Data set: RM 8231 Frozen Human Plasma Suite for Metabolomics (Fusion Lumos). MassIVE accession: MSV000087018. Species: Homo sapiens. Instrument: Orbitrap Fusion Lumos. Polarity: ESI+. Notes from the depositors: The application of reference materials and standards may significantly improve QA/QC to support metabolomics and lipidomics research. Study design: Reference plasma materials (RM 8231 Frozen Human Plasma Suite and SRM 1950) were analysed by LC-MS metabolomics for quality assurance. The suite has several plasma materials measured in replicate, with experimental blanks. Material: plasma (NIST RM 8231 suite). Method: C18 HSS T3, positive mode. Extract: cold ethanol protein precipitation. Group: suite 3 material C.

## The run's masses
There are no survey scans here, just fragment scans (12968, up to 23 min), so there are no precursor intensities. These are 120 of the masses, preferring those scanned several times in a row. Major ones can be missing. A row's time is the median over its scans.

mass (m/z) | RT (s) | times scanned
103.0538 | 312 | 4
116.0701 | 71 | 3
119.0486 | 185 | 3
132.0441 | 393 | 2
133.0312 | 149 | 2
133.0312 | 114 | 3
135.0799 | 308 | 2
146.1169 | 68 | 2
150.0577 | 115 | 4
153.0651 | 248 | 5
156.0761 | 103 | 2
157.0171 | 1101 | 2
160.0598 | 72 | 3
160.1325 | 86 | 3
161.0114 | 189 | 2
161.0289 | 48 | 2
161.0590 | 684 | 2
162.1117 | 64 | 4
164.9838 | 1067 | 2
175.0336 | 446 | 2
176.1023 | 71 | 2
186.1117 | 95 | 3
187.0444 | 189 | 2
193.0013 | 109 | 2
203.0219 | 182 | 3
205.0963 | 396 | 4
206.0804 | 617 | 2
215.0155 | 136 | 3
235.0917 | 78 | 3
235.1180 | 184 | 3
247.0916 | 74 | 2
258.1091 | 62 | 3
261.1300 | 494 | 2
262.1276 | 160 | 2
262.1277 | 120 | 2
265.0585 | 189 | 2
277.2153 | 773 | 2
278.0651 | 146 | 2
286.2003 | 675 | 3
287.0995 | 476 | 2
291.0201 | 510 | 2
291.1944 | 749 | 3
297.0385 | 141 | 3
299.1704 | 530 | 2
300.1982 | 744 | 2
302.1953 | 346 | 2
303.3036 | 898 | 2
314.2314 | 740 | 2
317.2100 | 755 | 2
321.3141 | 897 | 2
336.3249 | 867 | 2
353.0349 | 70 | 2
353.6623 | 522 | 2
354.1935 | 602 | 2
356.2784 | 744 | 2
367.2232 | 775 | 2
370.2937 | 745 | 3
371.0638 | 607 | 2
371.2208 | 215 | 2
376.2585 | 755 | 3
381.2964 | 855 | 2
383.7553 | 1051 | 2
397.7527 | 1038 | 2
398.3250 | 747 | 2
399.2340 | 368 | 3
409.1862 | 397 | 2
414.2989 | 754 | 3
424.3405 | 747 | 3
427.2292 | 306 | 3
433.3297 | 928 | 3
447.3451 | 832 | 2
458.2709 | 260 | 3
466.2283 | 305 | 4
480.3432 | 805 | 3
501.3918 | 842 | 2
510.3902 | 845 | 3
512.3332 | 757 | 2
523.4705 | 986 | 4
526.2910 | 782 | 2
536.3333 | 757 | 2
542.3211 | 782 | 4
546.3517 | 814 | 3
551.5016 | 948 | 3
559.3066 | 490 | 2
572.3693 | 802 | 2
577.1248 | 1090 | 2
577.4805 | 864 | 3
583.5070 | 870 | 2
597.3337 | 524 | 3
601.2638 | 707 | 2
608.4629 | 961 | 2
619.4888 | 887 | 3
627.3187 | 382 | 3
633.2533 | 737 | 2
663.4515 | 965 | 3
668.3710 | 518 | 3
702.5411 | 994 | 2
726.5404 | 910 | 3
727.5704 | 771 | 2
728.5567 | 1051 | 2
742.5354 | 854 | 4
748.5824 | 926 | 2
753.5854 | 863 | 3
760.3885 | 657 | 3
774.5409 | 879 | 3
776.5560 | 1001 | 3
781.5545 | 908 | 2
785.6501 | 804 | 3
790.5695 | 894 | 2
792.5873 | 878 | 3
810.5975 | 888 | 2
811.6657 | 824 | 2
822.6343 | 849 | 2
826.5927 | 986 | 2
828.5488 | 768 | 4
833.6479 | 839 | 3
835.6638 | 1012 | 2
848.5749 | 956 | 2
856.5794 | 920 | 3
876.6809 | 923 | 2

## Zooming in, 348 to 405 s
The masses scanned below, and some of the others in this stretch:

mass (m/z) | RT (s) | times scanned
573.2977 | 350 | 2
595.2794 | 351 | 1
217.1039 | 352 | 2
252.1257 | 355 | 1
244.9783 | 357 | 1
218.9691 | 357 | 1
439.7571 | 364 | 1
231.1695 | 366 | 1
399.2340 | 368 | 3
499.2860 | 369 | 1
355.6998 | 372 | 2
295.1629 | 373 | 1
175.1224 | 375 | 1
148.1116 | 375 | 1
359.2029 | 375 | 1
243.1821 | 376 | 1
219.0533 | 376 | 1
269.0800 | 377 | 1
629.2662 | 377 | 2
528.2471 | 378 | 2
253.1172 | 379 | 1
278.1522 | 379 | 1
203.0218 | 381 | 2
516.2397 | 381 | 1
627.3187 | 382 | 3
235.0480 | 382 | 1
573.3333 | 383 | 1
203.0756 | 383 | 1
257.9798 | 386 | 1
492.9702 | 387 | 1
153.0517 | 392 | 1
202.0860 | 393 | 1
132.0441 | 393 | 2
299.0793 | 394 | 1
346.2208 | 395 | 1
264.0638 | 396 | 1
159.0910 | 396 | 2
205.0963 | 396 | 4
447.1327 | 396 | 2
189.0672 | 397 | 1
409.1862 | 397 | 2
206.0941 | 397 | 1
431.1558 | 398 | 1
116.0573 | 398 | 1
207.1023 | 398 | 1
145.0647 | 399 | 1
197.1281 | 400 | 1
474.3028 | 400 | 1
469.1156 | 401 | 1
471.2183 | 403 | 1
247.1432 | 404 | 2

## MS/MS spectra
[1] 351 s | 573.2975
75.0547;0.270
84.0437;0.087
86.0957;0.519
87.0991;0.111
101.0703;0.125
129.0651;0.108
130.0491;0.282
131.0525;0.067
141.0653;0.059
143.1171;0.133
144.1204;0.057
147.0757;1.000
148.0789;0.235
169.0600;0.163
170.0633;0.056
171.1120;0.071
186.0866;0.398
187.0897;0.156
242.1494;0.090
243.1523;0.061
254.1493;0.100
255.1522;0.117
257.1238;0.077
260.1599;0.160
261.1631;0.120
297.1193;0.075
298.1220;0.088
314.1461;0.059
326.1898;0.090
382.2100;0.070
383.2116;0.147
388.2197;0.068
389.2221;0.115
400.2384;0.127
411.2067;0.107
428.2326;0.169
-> C23H41N8O9+; most likely C23H40N8O9 as [M+H]+. No structure assigned. Confidence 0.99. Class: Polypeptides.
Fragment ions:
  75.0547: C2H7N2O+
  84.0437: C4H6NO+
  86.0957: C5H12N+
  101.0703: C4H9N2O+
  129.0651: C5H9N2O2+
  130.0491: C5H8NO3+
  141.0653: C6H9N2O2+
  143.1171: C7H15N2O+
  147.0757: C5H11N2O3+
  169.0600: C7H9N2O3+
  171.1120: C8H15N2O2+
  186.0866: C7H12N3O3+
  254.1493: C14H22O4+•
  257.1238: C11H13N8+
  260.1599: C12H18N7+
  297.1193: C13H13N8O+
  298.1220: C9H20N3O8+
  326.1898: C12H28N3O7+
  428.2326: C15H34N5O9+

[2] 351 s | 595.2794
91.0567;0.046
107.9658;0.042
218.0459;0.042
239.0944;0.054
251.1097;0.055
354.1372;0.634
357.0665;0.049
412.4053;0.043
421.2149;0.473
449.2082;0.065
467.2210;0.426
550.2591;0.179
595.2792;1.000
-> Elutes with scan 1, and the two masses fit one molecule, C23H40N8O9, as [M+H]+ there and [M+Na]+ here. So this ion is probably C23H40N8NaO9+.
Fragment ions:
  251.1097: C9H16N4NaO3+
  595.2792: precursor

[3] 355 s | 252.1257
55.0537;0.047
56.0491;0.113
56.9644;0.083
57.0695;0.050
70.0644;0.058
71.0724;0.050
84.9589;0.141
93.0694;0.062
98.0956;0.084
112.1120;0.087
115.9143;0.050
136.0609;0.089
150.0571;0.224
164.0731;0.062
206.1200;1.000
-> C10H22NO4S+; most likely C10H21NO4S as [M+H]+. No structure assigned. Confidence 0.97. Class: Carboxylic acids and derivatives.
Fragment ions:
  55.0537: C4H7+
  56.0491: C3H6N+
  57.0695: C4H9+
  70.0644: C4H8N+
  93.0694: C7H9+
  98.0956: C6H12N+
  112.1120: C7H14N+
  150.0571: C5H12NO2S+
  164.0731: C6H14NO2S+ (loss of C4H8O2)
  206.1200: C9H20NO2S+ (loss of CH2O2)
Chance of each structure for C10H21NO4S [M+H]+:
  2-(2-ethylsulfonylethylamino)-4-methylpentanoic acid, CCS(=O)(=O)CCNC(CC(C)C)C(=O)O (0.19)
  2-(butylsulfonylamino)-4-methylpentanoic acid, CCCCS(=O)(=O)NC(CC(C)C)C(=O)O (0.06)
  other (0.75)

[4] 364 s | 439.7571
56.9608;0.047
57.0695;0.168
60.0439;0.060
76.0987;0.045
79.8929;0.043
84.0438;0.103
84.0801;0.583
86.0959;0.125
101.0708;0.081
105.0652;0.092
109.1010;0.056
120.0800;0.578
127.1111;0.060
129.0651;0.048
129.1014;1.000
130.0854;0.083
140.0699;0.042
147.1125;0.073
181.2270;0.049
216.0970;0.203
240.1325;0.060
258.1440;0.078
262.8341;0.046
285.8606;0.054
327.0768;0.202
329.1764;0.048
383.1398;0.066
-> Fragments with one fitting formula: 130.0854 C6H12NO2+, 129.1014 C6H13N2O+, 127.1111 C8H15O+, 120.0800 C8H10N+, 105.0652 C3H9N2O2+, 86.0959 C5H12N+, 84.0801 C5H10N+, 84.0438 C4H6NO+, 60.0439 C2H6NO+, 57.0695 C4H9+.

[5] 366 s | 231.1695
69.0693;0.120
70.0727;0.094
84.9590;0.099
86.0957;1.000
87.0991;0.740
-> Tentatively H-Ile-Val-OH, CCC(C)C(N)C(=O)NC(C(=O)O)C(C)C or a related isomer (C11H22N2O3, [M+H]+). Confidence 0.50.
Fragment ions:
  69.0693: C5H9+
  86.0957: C5H12N+
Chance of each structure for C11H22N2O3 [M+H]+:
  H-Ile-Val-OH, CCC(C)C(N)C(=O)NC(C(=O)O)C(C)C (0.10)
  other (0.90)

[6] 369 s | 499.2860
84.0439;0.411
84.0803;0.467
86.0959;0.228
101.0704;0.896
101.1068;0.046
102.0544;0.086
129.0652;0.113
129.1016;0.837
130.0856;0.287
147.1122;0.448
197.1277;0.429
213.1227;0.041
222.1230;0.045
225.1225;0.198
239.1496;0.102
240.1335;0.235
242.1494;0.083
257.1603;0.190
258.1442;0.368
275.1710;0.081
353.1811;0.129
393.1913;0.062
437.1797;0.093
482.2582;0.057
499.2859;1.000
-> Comes out with scan 5, and together they fit one molecule, C11H22N2O3, as [M+H]+ there and [2M+K]+ here. From this scan alone: C22H39N6O7+; most likely C22H38N6O7 as [M+H]+. No structure assigned. Confidence 0.96. Class: Polypeptides.
Fragment ions:
  84.0439: C4H6NO+
  84.0803: C5H10N+
  86.0959: C5H12N+
  101.0704: C4H9N2O+
  101.1068: C5H13N2+
  102.0544: C4H8NO2+
  129.0652: C5H9N2O2+
  129.1016: C6H13N2O+
  130.0856: C6H12NO2+
  147.1122: C6H15N2O2+
  197.1277: C10H17N2O2+
  213.1227: C10H17N2O3+
  222.1230: C11H16N3O2+
  225.1225: C11H17N2O3+
  239.1496: C13H21NO3+•
  240.1335: C11H18N3O3+
  482.2582: C22H36N5O7+ (loss of NH3)
  499.2859: precursor
Chance of each structure for C22H38N6O7 [M+H]+:
  CC(C)CC(NC(=O)C1CCC(=O)N1)C(=O)NC(CCC(N)=O)C(=O)NC(CCCCN)C(=O)O (in silico) (0.09)
  CCC(C)C(NC(=O)C1CCC(=O)N1)C(=O)NC(CCC(N)=O)C(=O)NC(CCCCN)C(=O)O (in silico) (0.08)
  other (0.83)

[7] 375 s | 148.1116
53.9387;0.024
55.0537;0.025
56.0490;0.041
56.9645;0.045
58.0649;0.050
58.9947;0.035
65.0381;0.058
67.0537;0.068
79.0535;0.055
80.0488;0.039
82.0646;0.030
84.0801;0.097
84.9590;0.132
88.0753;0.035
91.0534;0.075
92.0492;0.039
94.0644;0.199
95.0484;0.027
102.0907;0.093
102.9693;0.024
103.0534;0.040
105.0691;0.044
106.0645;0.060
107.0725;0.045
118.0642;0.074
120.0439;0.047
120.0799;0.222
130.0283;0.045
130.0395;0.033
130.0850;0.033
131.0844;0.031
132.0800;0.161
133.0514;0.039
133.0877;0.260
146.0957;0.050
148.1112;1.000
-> The ion is C10H14N+. Confidence 0.95.
Fragment ions:
  55.0537: C4H7+ (loss of C6H7N)
  56.0490: C3H6N+ (loss of C7H8)
  58.0649: C3H8N+ (loss of C7H6)
  65.0381: C5H5+ (loss of C5H9N)
  67.0537: C5H7+ (loss of C5H7N)
  79.0535: C6H7+ (loss of C4H7N)
  80.0488: C5H6N+ (loss of C5H8)
  82.0646: C5H8N+ (loss of C5H6)
  84.0801: C5H10N+ (loss of C5H4)
  91.0534: C7H7+ (loss of C3H7N)
  92.0492: C6H6N+ (loss of C4H8)
  94.0644: C6H8N+ (loss of C4H6)
  103.0534: C8H7+ (loss of C2H7N)
  105.0691: C8H9+ (loss of C2H5N)
  106.0645: C7H8N+ (loss of C3H6)
  107.0725: C7H9N+•
  118.0642: C8H8N+ (loss of C2H6)
  120.0799: C8H10N+ (loss of C2H4)
  131.0844: C10H11+ (loss of NH3)
  132.0800: C9H10N+ (loss of CH4)
  148.1112: precursor

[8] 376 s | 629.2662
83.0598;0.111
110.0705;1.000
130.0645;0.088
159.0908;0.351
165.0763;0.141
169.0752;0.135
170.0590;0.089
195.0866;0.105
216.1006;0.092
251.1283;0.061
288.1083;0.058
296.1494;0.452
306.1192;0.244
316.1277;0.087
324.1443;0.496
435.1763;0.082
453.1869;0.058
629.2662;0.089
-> C28H37N8O9+; most likely C28H36N8O9 as [M+H]+. No structure assigned. Confidence 0.96.
Fragment ions:
  83.0598: C4H7N2+
  110.0705: C5H8N3+
  130.0645: C9H8N+
  159.0908: C10H11N2+
  165.0763: C7H9N4O+
  169.0752: C11H9N2+
  170.0590: C11H8NO+
  195.0866: C8H11N4O2+
  216.1006: C13H14NO2+
  306.1192: C15H18N2O5+•
  324.1443: C19H20N2O3+•
  629.2662: precursor
Chance of each structure for C28H36N8O9 [M+H]+:
  CC(NC(=O)C(CO)NC(=O)C(CCC(=O)O)NC(=O)C(Cc1c[nH]c2ccccc12)NC(=O)C(N)Cc1cnc[nH]1)C(=O)O (in silico) (0.18)
  other (0.82)

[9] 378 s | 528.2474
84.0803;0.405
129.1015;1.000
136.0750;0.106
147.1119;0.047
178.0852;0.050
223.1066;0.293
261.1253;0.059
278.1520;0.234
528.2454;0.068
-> C23H38N5O7S+; most likely C23H37N5O7S as [M+H]+. No structure assigned. Confidence 0.99. Class: Polypeptides.
Fragment ions:
  84.0803: C5H10N+
  129.1015: C6H13N2O+
  136.0750: C8H10NO+
  147.1119: C6H15N2O2+
  178.0852: C10H12NO2+
  223.1066: C11H15N2O3+
  528.2454: precursor
Chance of each structure for C23H37N5O7S [M+H]+:
  CSCCC(NC(=O)C(CCCCN)NC(=O)C(Cc1ccc(O)cc1)NC(=O)C(N)CO)C(=O)O (in silico) (0.17)
  other (0.83)

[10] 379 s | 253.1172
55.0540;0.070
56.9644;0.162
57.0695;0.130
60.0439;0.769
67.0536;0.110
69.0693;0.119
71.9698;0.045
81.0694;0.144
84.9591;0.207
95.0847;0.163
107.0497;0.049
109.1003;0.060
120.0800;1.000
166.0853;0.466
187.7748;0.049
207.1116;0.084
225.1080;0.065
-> Ser-phe, NC(CO)C(=O)NC(Cc1ccccc1)C(=O)O or a close isomer (C12H16N2O4, [M+H]+). Confidence 0.95. Class: Carboxylic acids and derivatives.
Fragment ions:
  55.0540: C4H7+
  57.0695: C4H9+
  60.0439: C2H6NO+
  67.0536: C5H7+
  69.0693: C5H9+
  81.0694: C6H9+
  95.0847: C7H11+
  109.1003: C8H13+
  120.0800: C8H10N+
  166.0853: C9H12NO2+ (loss of C3H5NO2)
  207.1116: C11H15N2O2+ (loss of CH2O2)

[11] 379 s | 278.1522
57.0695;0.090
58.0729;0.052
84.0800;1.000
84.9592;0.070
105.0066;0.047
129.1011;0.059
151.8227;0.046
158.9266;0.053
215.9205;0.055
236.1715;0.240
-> Fragments with one fitting formula: 129.1011 C6H13N2O+, 84.0800 C5H10N+, 57.0695 C4H9+. Candidate ion formulas, none certain: C11H24N3O3S+, score 0.18.

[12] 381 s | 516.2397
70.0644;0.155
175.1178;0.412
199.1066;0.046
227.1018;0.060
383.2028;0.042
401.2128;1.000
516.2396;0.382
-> C20H34N7O9+; most likely C20H33N7O9 as [M+H]+. No structure assigned. Confidence 1.00. Class: Polypeptides.
Fragment ions:
  70.0644: C4H8N+
  175.1178: C6H15N4O2+
  199.1066: C9H15N2O3+
  401.2128: C18H31N3O7+•
  516.2396: precursor
Chance of each structure for C20H33N7O9 [M+H]+:
  N=C(N)NCCCC(NC(=O)C(CCC(=O)O)NC(=O)C1CCCN1C(=O)C(N)CC(=O)O)C(=O)O (in silico) (0.12)
  other (0.88)

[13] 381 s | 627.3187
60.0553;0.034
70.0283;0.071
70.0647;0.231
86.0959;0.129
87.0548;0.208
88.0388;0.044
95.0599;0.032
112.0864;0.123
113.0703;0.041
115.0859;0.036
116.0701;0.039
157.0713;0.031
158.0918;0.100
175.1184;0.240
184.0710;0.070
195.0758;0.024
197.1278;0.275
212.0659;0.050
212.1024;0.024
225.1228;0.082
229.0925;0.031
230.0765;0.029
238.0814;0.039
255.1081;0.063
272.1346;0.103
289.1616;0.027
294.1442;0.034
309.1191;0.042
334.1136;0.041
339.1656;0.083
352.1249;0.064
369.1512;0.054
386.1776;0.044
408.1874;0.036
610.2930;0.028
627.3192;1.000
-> C25H43N10O9+; most likely C25H42N10O9 as [M+H]+. No structure assigned. Confidence 0.99. Class: Polypeptides.
Fragment ions:
  70.0283: C3H4NO+
  70.0647: C4H8N+
  86.0959: C5H12N+
  87.0548: C3H7N2O+
  88.0388: C3H6NO2+
  95.0599: C5H7N2+
  112.0864: C5H10N3+
  113.0703: C5H9N2O+
  115.0859: C5H11N2O+
  116.0701: C5H10NO2+
  157.0713: C5H9N4O2+
  158.0918: C6H12N3O2+
  175.1184: C6H15N4O2+
  184.0710: C7H10N3O3+
  195.0758: C9H11N2O3+
  197.1278: C10H17N2O2+
  225.1228: C11H17N2O3+
  255.1081: C11H11N8+
  272.1346: C11H14N9+
  294.1442: C15H16N7+
  309.1191: C14H13N8O+
  334.1136: C15H12N9O+
  339.1656: C16H19N8O+
  352.1249: C16H20N2O7+•
  386.1776: C18H28NO8+
  627.3192: precursor

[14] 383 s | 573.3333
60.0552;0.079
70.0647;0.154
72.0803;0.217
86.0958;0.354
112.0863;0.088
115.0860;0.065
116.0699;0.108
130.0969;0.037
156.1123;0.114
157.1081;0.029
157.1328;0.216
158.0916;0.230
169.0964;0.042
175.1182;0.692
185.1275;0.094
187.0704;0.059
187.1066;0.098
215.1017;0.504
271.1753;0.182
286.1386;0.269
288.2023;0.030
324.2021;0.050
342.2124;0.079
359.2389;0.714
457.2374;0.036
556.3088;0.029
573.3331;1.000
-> C24H45N8O8+; most likely C24H44N8O8 as [M+H]+. No structure assigned. Confidence 1.00. Class: Carboxylic acids and derivatives.
Fragment ions:
  70.0647: C4H8N+
  72.0803: C4H10N+
  86.0958: C5H12N+
  112.0863: C5H10N3+
  115.0860: C5H11N2O+
  116.0699: C5H10NO2+
  130.0969: C5H12N3O+
  156.1123: C7H14N3O+
  157.1081: C6H13N4O+
  157.1328: C8H17N2O+
  158.0916: C6H12N3O2+
  169.0964: C8H13N2O2+
  175.1182: C6H15N4O2+
  185.1275: C9H17N2O2+
  187.1066: C8H15N2O3+
  271.1753: C12H23N4O3+
  342.2124: C17H30N2O5+•
  457.2374: C19H33N6O7+
  573.3331: precursor
Chance of each structure for C24H44N8O8 [M+H]+:
  CC(C)CC(NC(=O)C(C)NC(=O)C(CC(=O)O)NC(=O)C(N)C(C)C)C(=O)NC(CCCNC(=N)N)C(=O)O (in silico) (0.12)
  other (0.88)

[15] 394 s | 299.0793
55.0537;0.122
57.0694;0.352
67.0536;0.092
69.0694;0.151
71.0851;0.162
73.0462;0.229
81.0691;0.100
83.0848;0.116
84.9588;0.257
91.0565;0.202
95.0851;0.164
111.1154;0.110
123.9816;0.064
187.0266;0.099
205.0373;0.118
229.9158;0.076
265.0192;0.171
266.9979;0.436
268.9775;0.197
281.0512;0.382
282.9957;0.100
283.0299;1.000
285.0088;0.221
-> Fragments with one fitting formula: 95.0851 C7H11+, 83.0848 C6H11+, 81.0691 C6H9+, 71.0851 C5H11+, 69.0694 C5H9+, 67.0536 C5H7+, 57.0694 C4H9+, 55.0537 C4H7+.

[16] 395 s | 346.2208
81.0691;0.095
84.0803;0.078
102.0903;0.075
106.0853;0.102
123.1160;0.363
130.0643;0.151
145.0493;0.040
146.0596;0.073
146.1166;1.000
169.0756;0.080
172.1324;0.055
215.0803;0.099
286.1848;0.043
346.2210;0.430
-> C17H32NO6+; most likely C17H31NO6 as [M+H]+. No structure assigned. Confidence 0.81.
Fragment ions:
  81.0691: C6H9+
  84.0803: C5H10N+
  102.0903: C5H12NO+
  106.0853: C4H12NO2+
  123.1160: C9H15+
  130.0643: C9H8N+
  145.0493: C6H9O4+
  146.0596: C9H8NO+
  146.1166: C7H16NO2+
  172.1324: C9H18NO2+
  346.2210: precursor

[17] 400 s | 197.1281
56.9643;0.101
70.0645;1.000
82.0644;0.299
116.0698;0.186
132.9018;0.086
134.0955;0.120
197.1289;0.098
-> C10H17N2O2+; most likely C10H16N2O2 as [M+H]+. No structure assigned. Confidence 0.93. Class: Carboxylic acids and derivatives.
Fragment ions:
  70.0645: C4H8N+
  82.0644: C5H8N+
  116.0698: C5H10NO2+ (loss of C5H7N)
  134.0955: C9H12N+ (loss of CH5NO2)
  197.1289: precursor

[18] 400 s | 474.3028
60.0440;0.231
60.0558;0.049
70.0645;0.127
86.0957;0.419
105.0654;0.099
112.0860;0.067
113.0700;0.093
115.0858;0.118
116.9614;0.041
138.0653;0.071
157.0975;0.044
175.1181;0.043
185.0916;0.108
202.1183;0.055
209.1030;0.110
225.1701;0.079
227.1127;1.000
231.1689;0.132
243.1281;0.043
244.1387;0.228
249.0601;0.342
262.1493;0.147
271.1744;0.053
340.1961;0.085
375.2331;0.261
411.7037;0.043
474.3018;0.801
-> C20H40N7O6+; most likely C20H39N7O6 as [M+H]+. No structure assigned. Confidence 0.99.
Fragment ions:
  60.0440: C2H6NO+
  70.0645: C4H8N+
  86.0957: C5H12N+
  105.0654: C3H9N2O2+
  112.0860: C5H10N3+
  113.0700: C5H9N2O+
  115.0858: C5H11N2O+
  138.0653: C6H8N3O+
  175.1181: C6H15N4O2+
  185.0916: C8H13N2O3+
  209.1030: C11H15NO3+•
  225.1701: C11H21N4O+
  227.1127: C9H15N4O3+
  231.1689: C11H23N2O3+
  243.1281: C6H19N4O6+
  244.1387: C9H18N5O3+
  249.0601: C10H9N4O4+
  262.1493: C9H20N5O4+
  271.1744: C12H23N4O3+
  340.1961: C15H26N5O4+
  375.2331: C15H31N6O5+ (loss of C5H9NO)
  474.3018: precursor

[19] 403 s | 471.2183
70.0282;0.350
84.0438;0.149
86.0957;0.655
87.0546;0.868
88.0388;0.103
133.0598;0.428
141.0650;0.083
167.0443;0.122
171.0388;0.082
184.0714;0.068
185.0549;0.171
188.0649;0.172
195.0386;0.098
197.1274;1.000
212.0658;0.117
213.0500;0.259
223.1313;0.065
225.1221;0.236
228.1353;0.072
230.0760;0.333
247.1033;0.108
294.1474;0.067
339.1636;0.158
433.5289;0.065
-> C19H31N6O8+; most likely C19H30N6O8 as [M+H]+. No structure assigned. Confidence 0.96. Class: Polypeptides.
Fragment ions:
  70.0282: C3H4NO+
  84.0438: C4H6NO+
  86.0957: C5H12N+
  87.0546: C3H7N2O+
  88.0388: C3H6NO2+
  133.0598: C4H9N2O3+
  141.0650: C6H9N2O2+
  167.0443: C7H7N2O3+
  171.0388: C6H7N2O4+
  188.0649: C6H10N3O4+
  195.0386: C8H7N2O4+
  197.1274: C10H17N2O2+
  212.0658: C8H10N3O4+
  223.1313: C13H19O3+
  225.1221: C11H17N2O3+
  230.0760: C8H12N3O5+
  339.1636: C15H23N4O5+
Chance of each structure for C19H30N6O8 [M+H]+:
  CC(C)CC(NC(=O)C1CCC(=O)N1)C(=O)NC(CC(N)=O)C(=O)NC(CC(N)=O)C(=O)O (in silico) (0.07)
  CCC(C)C(NC(=O)C1CCC(=O)N1)C(=O)NC(CC(N)=O)C(=O)NC(CC(N)=O)C(=O)O (in silico) (0.04)
  other (0.89)

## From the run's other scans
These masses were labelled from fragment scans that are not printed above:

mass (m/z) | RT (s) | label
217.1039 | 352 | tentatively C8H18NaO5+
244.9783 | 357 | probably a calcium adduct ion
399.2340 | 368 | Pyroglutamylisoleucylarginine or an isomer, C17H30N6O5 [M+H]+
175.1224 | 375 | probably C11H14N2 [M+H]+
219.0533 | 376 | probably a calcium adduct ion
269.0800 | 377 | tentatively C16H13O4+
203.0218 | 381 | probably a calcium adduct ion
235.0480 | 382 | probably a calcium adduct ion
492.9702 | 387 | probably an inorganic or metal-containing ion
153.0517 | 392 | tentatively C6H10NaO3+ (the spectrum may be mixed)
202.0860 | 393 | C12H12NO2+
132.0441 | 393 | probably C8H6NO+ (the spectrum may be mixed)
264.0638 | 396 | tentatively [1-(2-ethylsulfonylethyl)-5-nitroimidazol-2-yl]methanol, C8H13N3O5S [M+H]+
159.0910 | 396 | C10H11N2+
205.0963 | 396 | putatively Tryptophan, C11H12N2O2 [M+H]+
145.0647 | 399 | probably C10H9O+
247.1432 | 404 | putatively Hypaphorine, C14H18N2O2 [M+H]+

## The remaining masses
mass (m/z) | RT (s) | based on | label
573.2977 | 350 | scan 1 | probably C23H40N8O9 [M+H]+
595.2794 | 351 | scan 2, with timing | probably [M+Na]+ of the molecule that gives 573.2977 (C23H40N8O9)
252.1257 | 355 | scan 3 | probably C10H21NO4S [M+H]+
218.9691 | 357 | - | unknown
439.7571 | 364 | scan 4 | unknown
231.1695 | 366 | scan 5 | tentatively H-Ile-Val-OH or an isomer, C11H22N2O3 [M+H]+
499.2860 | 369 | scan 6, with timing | probably C22H38N6O7 [M+H]+, though it may just be [2M+K]+ of the molecule that gives 231.1695 (tentatively H-Ile-Val-OH or an isomer)
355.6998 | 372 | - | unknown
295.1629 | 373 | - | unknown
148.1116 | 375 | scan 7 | C10H14N+
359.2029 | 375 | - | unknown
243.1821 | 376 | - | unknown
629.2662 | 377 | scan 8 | probably C28H36N8O9 [M+H]+
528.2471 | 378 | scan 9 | probably C23H37N5O7S [M+H]+
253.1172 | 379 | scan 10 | Ser-phe or an isomer, C12H16N2O4 [M+H]+
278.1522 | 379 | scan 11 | unknown
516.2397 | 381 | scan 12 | probably C20H33N7O9 [M+H]+
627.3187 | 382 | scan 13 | probably C25H42N10O9 [M+H]+
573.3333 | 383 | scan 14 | probably C24H44N8O8 [M+H]+
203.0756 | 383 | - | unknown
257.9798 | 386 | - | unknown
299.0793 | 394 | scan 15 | unknown
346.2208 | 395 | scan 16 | probably C17H31NO6 [M+H]+
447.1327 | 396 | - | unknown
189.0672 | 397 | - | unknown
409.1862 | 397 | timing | probably [2M+H]+ of the molecule that gives 205.0963 (putatively Tryptophan)
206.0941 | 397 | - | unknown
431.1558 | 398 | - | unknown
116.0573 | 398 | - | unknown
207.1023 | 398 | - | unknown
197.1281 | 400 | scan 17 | probably C10H16N2O2 [M+H]+
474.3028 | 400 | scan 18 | probably C20H39N7O6 [M+H]+
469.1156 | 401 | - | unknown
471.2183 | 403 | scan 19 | probably C19H30N6O8 [M+H]+

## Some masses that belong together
- At 350 s, 2 masses probably come from one molecule, C23H40N8O9: 573.2977 [M+H]+ and 595.2794 [M+Na]+.
- At 396 s, 2 masses probably come from one molecule, putatively Tryptophan (C11H12N2O2): 205.0963 [M+H]+ and 409.1862 [2M+H]+.